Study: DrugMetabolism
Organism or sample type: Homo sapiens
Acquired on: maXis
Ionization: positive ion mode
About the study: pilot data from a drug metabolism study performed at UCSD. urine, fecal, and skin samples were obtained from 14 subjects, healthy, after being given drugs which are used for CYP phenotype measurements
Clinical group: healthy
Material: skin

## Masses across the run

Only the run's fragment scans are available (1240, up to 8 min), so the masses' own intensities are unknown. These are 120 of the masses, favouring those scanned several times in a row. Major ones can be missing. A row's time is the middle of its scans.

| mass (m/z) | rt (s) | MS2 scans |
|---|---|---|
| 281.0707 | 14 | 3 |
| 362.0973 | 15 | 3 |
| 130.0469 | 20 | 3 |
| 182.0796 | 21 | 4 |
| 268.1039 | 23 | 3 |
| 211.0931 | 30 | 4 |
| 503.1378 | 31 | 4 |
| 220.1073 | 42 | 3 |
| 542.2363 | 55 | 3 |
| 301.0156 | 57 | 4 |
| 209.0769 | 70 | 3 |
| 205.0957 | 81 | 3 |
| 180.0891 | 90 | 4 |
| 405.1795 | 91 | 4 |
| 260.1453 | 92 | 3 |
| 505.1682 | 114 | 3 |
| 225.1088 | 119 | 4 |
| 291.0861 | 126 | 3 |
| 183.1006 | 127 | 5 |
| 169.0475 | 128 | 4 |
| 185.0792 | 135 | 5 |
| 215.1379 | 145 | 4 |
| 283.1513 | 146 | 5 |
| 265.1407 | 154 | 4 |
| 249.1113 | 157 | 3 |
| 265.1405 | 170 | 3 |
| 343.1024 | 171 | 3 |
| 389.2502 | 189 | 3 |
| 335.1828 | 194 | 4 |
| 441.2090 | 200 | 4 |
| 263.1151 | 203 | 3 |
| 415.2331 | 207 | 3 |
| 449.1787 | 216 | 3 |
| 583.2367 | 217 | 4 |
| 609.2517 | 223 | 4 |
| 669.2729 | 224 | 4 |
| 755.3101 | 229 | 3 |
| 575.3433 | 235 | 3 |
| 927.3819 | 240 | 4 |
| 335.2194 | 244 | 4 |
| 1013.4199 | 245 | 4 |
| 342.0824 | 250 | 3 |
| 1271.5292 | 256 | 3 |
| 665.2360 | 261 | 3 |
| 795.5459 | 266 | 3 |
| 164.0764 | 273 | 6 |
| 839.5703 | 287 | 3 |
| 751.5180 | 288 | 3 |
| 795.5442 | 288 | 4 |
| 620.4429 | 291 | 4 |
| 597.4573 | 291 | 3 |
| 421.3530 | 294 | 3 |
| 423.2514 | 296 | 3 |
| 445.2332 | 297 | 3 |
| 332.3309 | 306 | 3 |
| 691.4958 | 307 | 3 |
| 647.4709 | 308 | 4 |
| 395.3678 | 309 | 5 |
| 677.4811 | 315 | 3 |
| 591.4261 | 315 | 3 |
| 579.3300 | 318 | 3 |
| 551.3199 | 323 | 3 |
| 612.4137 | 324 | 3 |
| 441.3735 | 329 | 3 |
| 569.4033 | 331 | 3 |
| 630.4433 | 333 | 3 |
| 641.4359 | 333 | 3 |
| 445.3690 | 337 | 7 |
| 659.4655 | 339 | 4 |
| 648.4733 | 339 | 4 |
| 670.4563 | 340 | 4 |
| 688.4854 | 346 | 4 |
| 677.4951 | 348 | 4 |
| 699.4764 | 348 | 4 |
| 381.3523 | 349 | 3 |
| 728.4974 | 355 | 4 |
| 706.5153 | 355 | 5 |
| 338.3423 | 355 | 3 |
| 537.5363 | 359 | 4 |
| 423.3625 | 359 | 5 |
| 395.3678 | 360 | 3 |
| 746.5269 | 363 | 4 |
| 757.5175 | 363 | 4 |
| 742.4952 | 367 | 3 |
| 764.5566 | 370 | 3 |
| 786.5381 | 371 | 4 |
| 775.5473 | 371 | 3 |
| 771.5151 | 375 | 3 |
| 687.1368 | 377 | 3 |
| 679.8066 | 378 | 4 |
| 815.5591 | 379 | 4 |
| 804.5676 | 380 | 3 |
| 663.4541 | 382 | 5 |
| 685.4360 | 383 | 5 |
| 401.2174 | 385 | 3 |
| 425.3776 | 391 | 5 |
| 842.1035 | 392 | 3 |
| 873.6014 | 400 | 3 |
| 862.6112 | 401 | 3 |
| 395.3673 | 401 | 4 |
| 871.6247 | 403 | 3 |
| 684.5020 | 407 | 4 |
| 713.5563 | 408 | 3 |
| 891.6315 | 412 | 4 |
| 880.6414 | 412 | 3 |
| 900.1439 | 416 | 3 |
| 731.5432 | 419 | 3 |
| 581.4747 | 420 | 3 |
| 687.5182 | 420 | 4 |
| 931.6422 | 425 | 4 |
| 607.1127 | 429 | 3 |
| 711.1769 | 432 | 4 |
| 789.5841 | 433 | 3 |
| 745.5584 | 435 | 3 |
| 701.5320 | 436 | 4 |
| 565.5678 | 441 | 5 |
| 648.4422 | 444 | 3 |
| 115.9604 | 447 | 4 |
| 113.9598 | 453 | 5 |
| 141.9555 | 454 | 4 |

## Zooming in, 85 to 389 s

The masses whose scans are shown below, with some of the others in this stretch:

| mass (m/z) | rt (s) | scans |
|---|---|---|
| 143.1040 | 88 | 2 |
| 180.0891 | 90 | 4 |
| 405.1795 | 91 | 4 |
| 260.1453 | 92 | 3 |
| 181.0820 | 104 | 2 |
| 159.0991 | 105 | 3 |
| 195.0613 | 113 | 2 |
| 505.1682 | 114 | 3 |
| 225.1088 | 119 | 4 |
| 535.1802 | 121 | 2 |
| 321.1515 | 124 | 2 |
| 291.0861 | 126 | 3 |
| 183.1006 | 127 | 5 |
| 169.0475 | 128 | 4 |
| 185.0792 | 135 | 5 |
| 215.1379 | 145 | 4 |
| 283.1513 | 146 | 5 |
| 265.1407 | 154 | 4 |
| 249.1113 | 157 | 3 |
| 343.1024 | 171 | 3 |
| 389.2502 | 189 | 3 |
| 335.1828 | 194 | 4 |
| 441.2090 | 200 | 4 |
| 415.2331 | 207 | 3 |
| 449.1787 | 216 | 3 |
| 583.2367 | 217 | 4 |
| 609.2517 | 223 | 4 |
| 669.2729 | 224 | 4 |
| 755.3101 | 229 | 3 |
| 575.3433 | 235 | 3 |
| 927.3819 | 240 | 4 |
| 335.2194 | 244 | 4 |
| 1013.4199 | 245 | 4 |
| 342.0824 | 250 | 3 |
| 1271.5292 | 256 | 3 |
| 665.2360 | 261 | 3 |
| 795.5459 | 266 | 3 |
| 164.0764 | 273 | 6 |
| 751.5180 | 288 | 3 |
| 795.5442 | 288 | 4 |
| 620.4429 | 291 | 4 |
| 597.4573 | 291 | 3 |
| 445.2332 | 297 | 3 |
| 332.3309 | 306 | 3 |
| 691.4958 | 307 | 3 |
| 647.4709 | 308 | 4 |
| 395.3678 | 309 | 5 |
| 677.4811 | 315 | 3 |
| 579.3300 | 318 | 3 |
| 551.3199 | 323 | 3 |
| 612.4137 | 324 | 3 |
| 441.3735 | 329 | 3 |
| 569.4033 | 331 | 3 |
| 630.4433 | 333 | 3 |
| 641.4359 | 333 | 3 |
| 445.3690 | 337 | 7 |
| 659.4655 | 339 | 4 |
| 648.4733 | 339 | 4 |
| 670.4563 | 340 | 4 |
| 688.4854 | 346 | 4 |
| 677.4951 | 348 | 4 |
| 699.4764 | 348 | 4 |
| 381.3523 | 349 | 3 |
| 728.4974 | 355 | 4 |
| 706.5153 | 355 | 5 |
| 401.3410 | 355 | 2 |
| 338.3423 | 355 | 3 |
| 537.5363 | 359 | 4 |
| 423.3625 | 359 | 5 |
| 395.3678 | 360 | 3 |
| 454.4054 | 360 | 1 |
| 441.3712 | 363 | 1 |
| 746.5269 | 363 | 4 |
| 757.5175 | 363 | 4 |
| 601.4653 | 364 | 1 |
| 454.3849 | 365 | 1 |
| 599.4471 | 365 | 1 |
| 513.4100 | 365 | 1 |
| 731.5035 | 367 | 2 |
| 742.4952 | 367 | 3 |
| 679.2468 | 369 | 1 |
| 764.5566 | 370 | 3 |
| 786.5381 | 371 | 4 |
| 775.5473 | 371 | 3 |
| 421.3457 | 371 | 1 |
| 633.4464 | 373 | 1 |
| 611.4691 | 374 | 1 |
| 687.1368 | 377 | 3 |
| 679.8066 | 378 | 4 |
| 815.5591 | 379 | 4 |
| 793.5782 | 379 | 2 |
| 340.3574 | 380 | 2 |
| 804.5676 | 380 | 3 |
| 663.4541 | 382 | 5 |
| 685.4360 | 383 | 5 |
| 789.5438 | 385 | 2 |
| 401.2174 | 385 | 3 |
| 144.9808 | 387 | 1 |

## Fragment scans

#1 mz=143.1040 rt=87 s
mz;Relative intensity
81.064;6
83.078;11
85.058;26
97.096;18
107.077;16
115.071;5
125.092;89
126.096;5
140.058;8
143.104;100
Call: Ion formula probably C6H16NaO2+. Another ion of the same compound would help confirm this. (p = 0.83).
Fragment ions: 143.104 C6H16NaO2+ (precursor); 125.092 C6H14NaO+ loss of H2O

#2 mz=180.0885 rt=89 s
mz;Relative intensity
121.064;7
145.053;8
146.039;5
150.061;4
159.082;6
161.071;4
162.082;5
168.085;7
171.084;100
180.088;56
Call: The ion is C6H14NO5+. Possibly formed in the source. Some main peaks are unassigned, so the spectrum may be mixed.

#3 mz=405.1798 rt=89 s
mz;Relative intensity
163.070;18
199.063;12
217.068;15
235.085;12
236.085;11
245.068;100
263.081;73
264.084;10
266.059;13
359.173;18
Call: Ion formula probably C24H25N2O4+. This scan alone may not settle the call. (p = 0.78).
Fragment ions: 359.173 C23H23N2O2+ loss of CH2O2; 263.081 C16H11N2O2+ loss of C8H14O2; 245.068 C16H9N2O+ loss of C8H16O3; 235.085 C15H11N2O+ loss of C9H14O3; 163.070 C5H11N2O4+

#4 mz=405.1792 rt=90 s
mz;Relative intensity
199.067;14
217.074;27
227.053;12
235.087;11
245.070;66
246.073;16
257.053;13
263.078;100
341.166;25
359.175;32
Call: Ion formula probably C24H25N2O4+. This scan alone may not settle the call. (p = 0.76).
Fragment ions: 359.175 C23H23N2O2+ loss of CH2O2; 341.166 C23H21N2O+ loss of CH2O2 + H2O; 263.078 C16H11N2O2+ loss of C8H14O2; 257.053 C13H9N2O4+ loss of C11H16; 245.070 C16H9N2O+ loss of C8H16O3; 235.087 C15H11N2O+ loss of C9H14O3; 217.074 C15H9N2+ loss of C9H16O4

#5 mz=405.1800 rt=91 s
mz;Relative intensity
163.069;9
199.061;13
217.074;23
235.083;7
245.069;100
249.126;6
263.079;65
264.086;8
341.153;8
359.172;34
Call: Ion formula probably C24H25N2O4+. This scan alone may not settle the call. (p = 0.71).
Fragment ions: 359.172 C23H23N2O2+ loss of CH2O2; 263.079 C16H11N2O2+ loss of C8H14O2; 249.126 C18H17O+ loss of C6H8N2O3; 245.069 C16H9N2O+ loss of C8H16O3; 217.074 C15H9N2+ loss of C9H16O4; 163.069 C5H11N2O4+

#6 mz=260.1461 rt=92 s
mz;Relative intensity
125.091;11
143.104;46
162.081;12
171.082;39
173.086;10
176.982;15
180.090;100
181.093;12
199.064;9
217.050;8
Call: No confident formula. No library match.

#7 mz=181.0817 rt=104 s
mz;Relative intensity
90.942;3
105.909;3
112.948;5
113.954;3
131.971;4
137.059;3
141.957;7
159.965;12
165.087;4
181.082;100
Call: Likely inorganic or metal-containing ion. This scan alone may not settle the call. (p = 0.67)

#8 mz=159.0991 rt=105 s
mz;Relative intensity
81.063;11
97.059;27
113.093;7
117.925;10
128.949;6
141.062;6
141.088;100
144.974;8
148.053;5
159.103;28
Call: Ion formula probably C6H16NaO3+. Another ion of the same compound would help confirm this. (p = 0.66).
Fragment ions: 141.088 C6H14NaO2+ loss of H2O

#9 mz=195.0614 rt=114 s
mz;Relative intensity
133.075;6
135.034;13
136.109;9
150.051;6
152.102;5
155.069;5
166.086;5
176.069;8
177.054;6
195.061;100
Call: Ion formula probably C8H12NaO4+. This scan alone may not settle the call.

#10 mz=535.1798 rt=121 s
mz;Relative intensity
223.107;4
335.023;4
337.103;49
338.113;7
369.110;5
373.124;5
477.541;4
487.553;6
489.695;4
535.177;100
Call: Ion formula probably C25H26F3N4O6+. This scan alone may not settle the call. (p = 0.79)

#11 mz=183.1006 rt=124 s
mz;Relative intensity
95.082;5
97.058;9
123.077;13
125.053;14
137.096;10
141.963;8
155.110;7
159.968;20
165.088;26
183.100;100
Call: The ion is C10H15O3+. This scan alone may not settle the call.

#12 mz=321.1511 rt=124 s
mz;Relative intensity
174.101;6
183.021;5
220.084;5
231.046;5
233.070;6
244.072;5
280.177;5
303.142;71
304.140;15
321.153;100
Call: Mass differences fit H2O to 303.142. No confident formula. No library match.

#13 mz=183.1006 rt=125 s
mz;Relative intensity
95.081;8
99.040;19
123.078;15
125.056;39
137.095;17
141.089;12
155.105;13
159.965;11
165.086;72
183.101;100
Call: Ion formula probably C10H15O3+.

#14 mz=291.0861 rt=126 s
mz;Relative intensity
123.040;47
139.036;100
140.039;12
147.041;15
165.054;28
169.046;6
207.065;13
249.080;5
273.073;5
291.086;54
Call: The ion is C15H15O6+. This scan alone may not settle the call. Some main peaks are unassigned, so the spectrum may be mixed.

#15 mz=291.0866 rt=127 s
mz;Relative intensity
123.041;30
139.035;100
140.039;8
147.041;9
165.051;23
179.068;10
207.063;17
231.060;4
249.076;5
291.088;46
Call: The ion is C15H15O6+. This scan alone may not settle the call. Some main peaks are unassigned, so the spectrum may be mixed.

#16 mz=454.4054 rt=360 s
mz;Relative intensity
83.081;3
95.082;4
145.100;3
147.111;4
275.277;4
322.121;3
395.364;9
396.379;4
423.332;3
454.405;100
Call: Ion formula probably C31H52NO+. Another ion of the same compound would help confirm this.

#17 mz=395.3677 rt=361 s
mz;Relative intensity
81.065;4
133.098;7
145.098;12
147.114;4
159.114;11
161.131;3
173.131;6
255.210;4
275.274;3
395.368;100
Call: Ion formula probably C29H47+. (p = 0.88). Class: Steroids and steroid derivatives.
Fragment ions: 395.368 C29H47+ (precursor); 275.274 C20H35+ loss of C9H12; 255.210 C19H27+ loss of C10H20; 173.131 C13H17+; 161.131 C12H17+; 159.114 C12H15+
Candidates, with the chance of each: Ikshusterol, CCC(CCC(C)C1CCC2C3C(O)C=C4CC(O)CCC4(C)C3CCC12C)C(C)C as [M+H-2H2O]+ (19%); Stigmast-4-ene-3,6-diol, CCC(CCC(C)C1CCC2C3CC(O)C4=CC(O)CCC4(C)C3CCC12C)C(C)C as [M+H-2H2O]+ (4%); CCC(CCC(C)C1CCC2C3C=CC4=CC=CCC4(C)C3CCC12C)C(C)C as [M+H]+ (4%); none of these (73%)

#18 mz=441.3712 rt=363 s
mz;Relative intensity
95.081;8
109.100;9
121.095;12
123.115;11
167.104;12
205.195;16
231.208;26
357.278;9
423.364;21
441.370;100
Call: Ion formula probably C30H49O2+. (p = 0.87).
Fragment ions: 441.370 C30H49O2+ (precursor); 423.364 C30H47O+ loss of H2O; 357.278 C24H37O2+ loss of C6H12; 231.208 C17H27+; 205.195 C15H25+; 167.104 C10H15O2+; 123.115 C9H15+; 109.100 C8H13+

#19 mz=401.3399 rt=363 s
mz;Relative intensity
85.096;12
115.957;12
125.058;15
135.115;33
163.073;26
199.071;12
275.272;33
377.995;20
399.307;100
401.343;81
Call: The ion is C27H45O2+. This scan alone may not settle the call.

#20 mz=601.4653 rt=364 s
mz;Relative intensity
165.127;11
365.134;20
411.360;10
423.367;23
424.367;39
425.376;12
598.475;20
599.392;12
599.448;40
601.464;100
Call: The ion is C32H66NaO8+. Another ion of the same compound would help confirm this.

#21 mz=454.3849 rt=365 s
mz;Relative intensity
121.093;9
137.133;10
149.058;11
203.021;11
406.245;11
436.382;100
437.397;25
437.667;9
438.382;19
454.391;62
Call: Ion formula probably C27H52NO4+. This scan alone may not settle the call.

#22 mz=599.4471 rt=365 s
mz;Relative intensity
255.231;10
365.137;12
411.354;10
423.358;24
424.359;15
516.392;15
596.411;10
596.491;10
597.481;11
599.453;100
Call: Ion formula probably C38H61O5+. The selected precursor is its M+2 isotope peak.

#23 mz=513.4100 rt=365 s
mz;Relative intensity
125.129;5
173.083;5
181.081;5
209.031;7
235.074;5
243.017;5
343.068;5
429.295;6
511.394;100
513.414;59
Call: Ion formula probably C28H58NaO6+. Another ion of the same compound would help confirm this.

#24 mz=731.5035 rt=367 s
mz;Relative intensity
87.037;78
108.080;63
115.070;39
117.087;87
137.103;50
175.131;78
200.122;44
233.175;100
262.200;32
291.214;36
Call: Ion formula probably C41H73NaO7P+. Another ion of the same compound would help confirm this. Some main peaks are unassigned, so the spectrum may be mixed.

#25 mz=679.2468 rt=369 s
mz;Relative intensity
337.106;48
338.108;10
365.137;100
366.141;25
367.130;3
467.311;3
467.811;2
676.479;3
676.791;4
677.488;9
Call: No confident formula. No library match.

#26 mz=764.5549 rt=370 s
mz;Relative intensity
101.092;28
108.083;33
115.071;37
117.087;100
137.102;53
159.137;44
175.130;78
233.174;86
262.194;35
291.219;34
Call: No confident formula. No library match.

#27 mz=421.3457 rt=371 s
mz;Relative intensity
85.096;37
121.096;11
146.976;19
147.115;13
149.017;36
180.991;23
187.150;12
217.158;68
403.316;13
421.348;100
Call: Ion formula probably C30H45O+. This scan alone may not settle the call.

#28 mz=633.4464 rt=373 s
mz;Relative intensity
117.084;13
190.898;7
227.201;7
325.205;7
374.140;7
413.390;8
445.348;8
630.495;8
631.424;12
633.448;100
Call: Ion formula probably C39H62NaO5+. Another ion of the same compound would help confirm this.

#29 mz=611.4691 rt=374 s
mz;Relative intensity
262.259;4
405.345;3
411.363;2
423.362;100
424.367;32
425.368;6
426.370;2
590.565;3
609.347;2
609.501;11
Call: C39H63O5+; most likely C39H62O5 as [M+H]+. No structure assigned. (p = 0.81). Class: Prenol lipids. This scan alone may not settle the call.
Fragment ions: 423.362 C30H47O+ loss of C9H16O4

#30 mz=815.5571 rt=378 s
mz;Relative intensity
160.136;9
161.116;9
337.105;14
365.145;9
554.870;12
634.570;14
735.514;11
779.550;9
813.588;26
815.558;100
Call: The ion is C46H81NaO8P+. Another ion of the same compound would help confirm this.

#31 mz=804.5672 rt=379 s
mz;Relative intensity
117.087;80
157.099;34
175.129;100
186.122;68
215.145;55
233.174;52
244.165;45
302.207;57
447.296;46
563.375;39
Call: Ion formula probably C45H79N3O7P+. Another ion of the same compound would help confirm this. (p = 0.60).
Fragment ions: 563.375 C28H56N2O7P+; 244.165 C11H22N3O3+; 233.174 C12H25O4+; 186.122 C8H16N3O2+; 157.099 C12H13+

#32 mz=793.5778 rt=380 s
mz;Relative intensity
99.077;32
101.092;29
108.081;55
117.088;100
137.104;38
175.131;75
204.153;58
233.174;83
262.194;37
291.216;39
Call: Ion formula probably C44H83NaO8P+. Another ion of the same compound would help confirm this.

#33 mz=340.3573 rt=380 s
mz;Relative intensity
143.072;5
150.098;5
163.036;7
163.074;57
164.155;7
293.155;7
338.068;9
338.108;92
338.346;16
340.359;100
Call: Ion formula probably C22H46NO+. This scan alone may not settle the call. Some main peaks are unassigned, so the spectrum may be mixed.

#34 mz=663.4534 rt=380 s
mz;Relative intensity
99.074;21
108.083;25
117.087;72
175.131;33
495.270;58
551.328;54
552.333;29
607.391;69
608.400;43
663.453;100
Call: The ion is C42H64O4P+.

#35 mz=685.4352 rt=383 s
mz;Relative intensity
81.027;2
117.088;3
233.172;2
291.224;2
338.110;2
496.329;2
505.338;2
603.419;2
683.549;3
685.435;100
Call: The ion is C42H63NaO4P+. Another ion of the same compound would help confirm this.

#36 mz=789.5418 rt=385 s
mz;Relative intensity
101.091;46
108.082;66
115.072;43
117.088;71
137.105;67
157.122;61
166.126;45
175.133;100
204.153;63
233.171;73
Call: Ion formula probably C46H78O8P+. Another ion of the same compound would help confirm this. Some main peaks are unassigned, so the spectrum may be mixed.

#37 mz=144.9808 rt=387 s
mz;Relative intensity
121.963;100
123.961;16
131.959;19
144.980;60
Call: Likely inorganic or metal-containing ion. This scan alone may not settle the call. (p = 0.76)

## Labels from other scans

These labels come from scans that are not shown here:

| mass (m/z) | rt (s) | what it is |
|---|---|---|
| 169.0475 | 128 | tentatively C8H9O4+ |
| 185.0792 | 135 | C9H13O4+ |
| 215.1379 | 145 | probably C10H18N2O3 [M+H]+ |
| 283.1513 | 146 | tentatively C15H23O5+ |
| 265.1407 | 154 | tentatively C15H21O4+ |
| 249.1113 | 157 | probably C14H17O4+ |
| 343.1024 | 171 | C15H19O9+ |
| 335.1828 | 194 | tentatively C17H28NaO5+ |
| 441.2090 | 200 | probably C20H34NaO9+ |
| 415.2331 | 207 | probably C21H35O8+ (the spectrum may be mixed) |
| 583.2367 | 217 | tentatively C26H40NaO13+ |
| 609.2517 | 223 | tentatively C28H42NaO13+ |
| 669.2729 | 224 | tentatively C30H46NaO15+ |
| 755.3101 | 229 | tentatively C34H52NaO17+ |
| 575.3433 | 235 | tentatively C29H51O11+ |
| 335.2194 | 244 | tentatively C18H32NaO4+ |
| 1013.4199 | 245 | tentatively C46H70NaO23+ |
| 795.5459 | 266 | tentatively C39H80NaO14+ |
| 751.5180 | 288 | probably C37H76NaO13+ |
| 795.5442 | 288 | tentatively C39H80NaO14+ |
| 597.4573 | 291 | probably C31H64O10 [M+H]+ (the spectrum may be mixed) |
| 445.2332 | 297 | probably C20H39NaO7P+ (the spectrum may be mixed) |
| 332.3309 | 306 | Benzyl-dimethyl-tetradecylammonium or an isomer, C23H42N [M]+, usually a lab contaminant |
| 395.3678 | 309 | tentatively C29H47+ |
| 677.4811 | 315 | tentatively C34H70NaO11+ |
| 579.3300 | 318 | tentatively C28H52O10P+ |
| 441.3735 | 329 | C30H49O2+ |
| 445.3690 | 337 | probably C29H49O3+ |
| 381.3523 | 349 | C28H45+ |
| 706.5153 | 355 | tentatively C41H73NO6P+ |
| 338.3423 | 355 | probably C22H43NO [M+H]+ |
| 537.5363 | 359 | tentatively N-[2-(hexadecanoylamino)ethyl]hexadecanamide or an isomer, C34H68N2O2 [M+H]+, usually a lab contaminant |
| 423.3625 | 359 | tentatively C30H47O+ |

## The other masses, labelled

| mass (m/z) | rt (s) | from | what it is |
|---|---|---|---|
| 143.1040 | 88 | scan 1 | tentatively C6H16NaO2+ |
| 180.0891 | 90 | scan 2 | probably C6H14NO5+ (the spectrum may be mixed) |
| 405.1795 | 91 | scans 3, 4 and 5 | tentatively C24H25N2O4+ |
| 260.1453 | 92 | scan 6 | unknown |
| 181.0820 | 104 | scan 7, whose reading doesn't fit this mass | unknown |
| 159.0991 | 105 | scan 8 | tentatively C6H16NaO3+ |
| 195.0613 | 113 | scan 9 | tentatively C8H12NaO4+ |
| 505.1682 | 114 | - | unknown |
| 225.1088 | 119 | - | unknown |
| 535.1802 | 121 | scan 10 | tentatively C25H26F3N4O6+ |
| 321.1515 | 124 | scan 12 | unknown |
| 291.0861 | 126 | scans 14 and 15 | probably C15H15O6+ (the spectrum may be mixed) |
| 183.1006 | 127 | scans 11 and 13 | probably C10H15O3+ |
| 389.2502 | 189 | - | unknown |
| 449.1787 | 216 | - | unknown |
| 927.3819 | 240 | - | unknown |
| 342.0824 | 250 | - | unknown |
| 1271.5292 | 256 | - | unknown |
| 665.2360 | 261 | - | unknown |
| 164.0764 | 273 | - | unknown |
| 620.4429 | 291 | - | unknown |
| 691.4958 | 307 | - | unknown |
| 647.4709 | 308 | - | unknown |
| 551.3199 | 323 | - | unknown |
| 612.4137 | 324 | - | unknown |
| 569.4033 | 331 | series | likely an ethoxylated polymer, in a series 44.026 Da apart in neutral mass |
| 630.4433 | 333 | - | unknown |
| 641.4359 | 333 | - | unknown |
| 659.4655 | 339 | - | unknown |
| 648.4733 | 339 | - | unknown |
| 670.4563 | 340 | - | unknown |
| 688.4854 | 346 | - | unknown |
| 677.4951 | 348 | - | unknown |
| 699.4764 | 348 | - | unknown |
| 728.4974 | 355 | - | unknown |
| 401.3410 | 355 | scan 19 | probably C27H45O2+ |
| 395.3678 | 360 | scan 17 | tentatively C29H47+ |
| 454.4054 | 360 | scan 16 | tentatively C31H52NO+ |
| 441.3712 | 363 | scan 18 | tentatively C30H49O2+ |
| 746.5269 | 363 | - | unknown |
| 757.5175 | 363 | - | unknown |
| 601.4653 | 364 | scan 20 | probably C32H66NaO8+ |
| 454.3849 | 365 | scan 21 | tentatively C27H52NO4+ |
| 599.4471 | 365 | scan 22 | perhaps an isotope peak of C38H61O5+ |
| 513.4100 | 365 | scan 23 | tentatively C28H58NaO6+ |
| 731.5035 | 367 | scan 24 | tentatively C41H73NaO7P+ (the spectrum may be mixed) |
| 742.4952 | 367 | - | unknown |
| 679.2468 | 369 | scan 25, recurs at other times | unknown (perhaps background, or a peak's tail) |
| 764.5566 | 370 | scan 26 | unknown |
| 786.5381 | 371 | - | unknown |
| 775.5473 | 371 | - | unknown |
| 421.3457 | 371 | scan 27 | tentatively C30H45O+ |
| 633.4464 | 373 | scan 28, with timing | probably [M+Na]+ of the molecule that gives 611.4691 (C39H62O5) |
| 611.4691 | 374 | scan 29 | probably C39H62O5 [M+H]+ |
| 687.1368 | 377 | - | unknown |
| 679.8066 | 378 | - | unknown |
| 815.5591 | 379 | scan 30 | probably C46H81NaO8P+ |
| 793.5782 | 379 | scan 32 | tentatively C44H83NaO8P+ |
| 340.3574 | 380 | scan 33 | tentatively C22H46NO+ (the spectrum may be mixed) |
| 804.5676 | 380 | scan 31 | tentatively C45H79N3O7P+ |
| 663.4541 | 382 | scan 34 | probably C42H64O4P+ |
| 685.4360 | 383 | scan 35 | probably C42H63NaO4P+ |
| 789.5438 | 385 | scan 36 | tentatively C46H78O8P+ (the spectrum may be mixed) |
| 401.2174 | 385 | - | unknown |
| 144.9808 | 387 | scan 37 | probably an inorganic or metal-containing ion |

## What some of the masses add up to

- At 374 s, 2 masses probably come from one molecule, C39H62O5: 611.4691 [M+H]+ and 633.4464 [M+Na]+.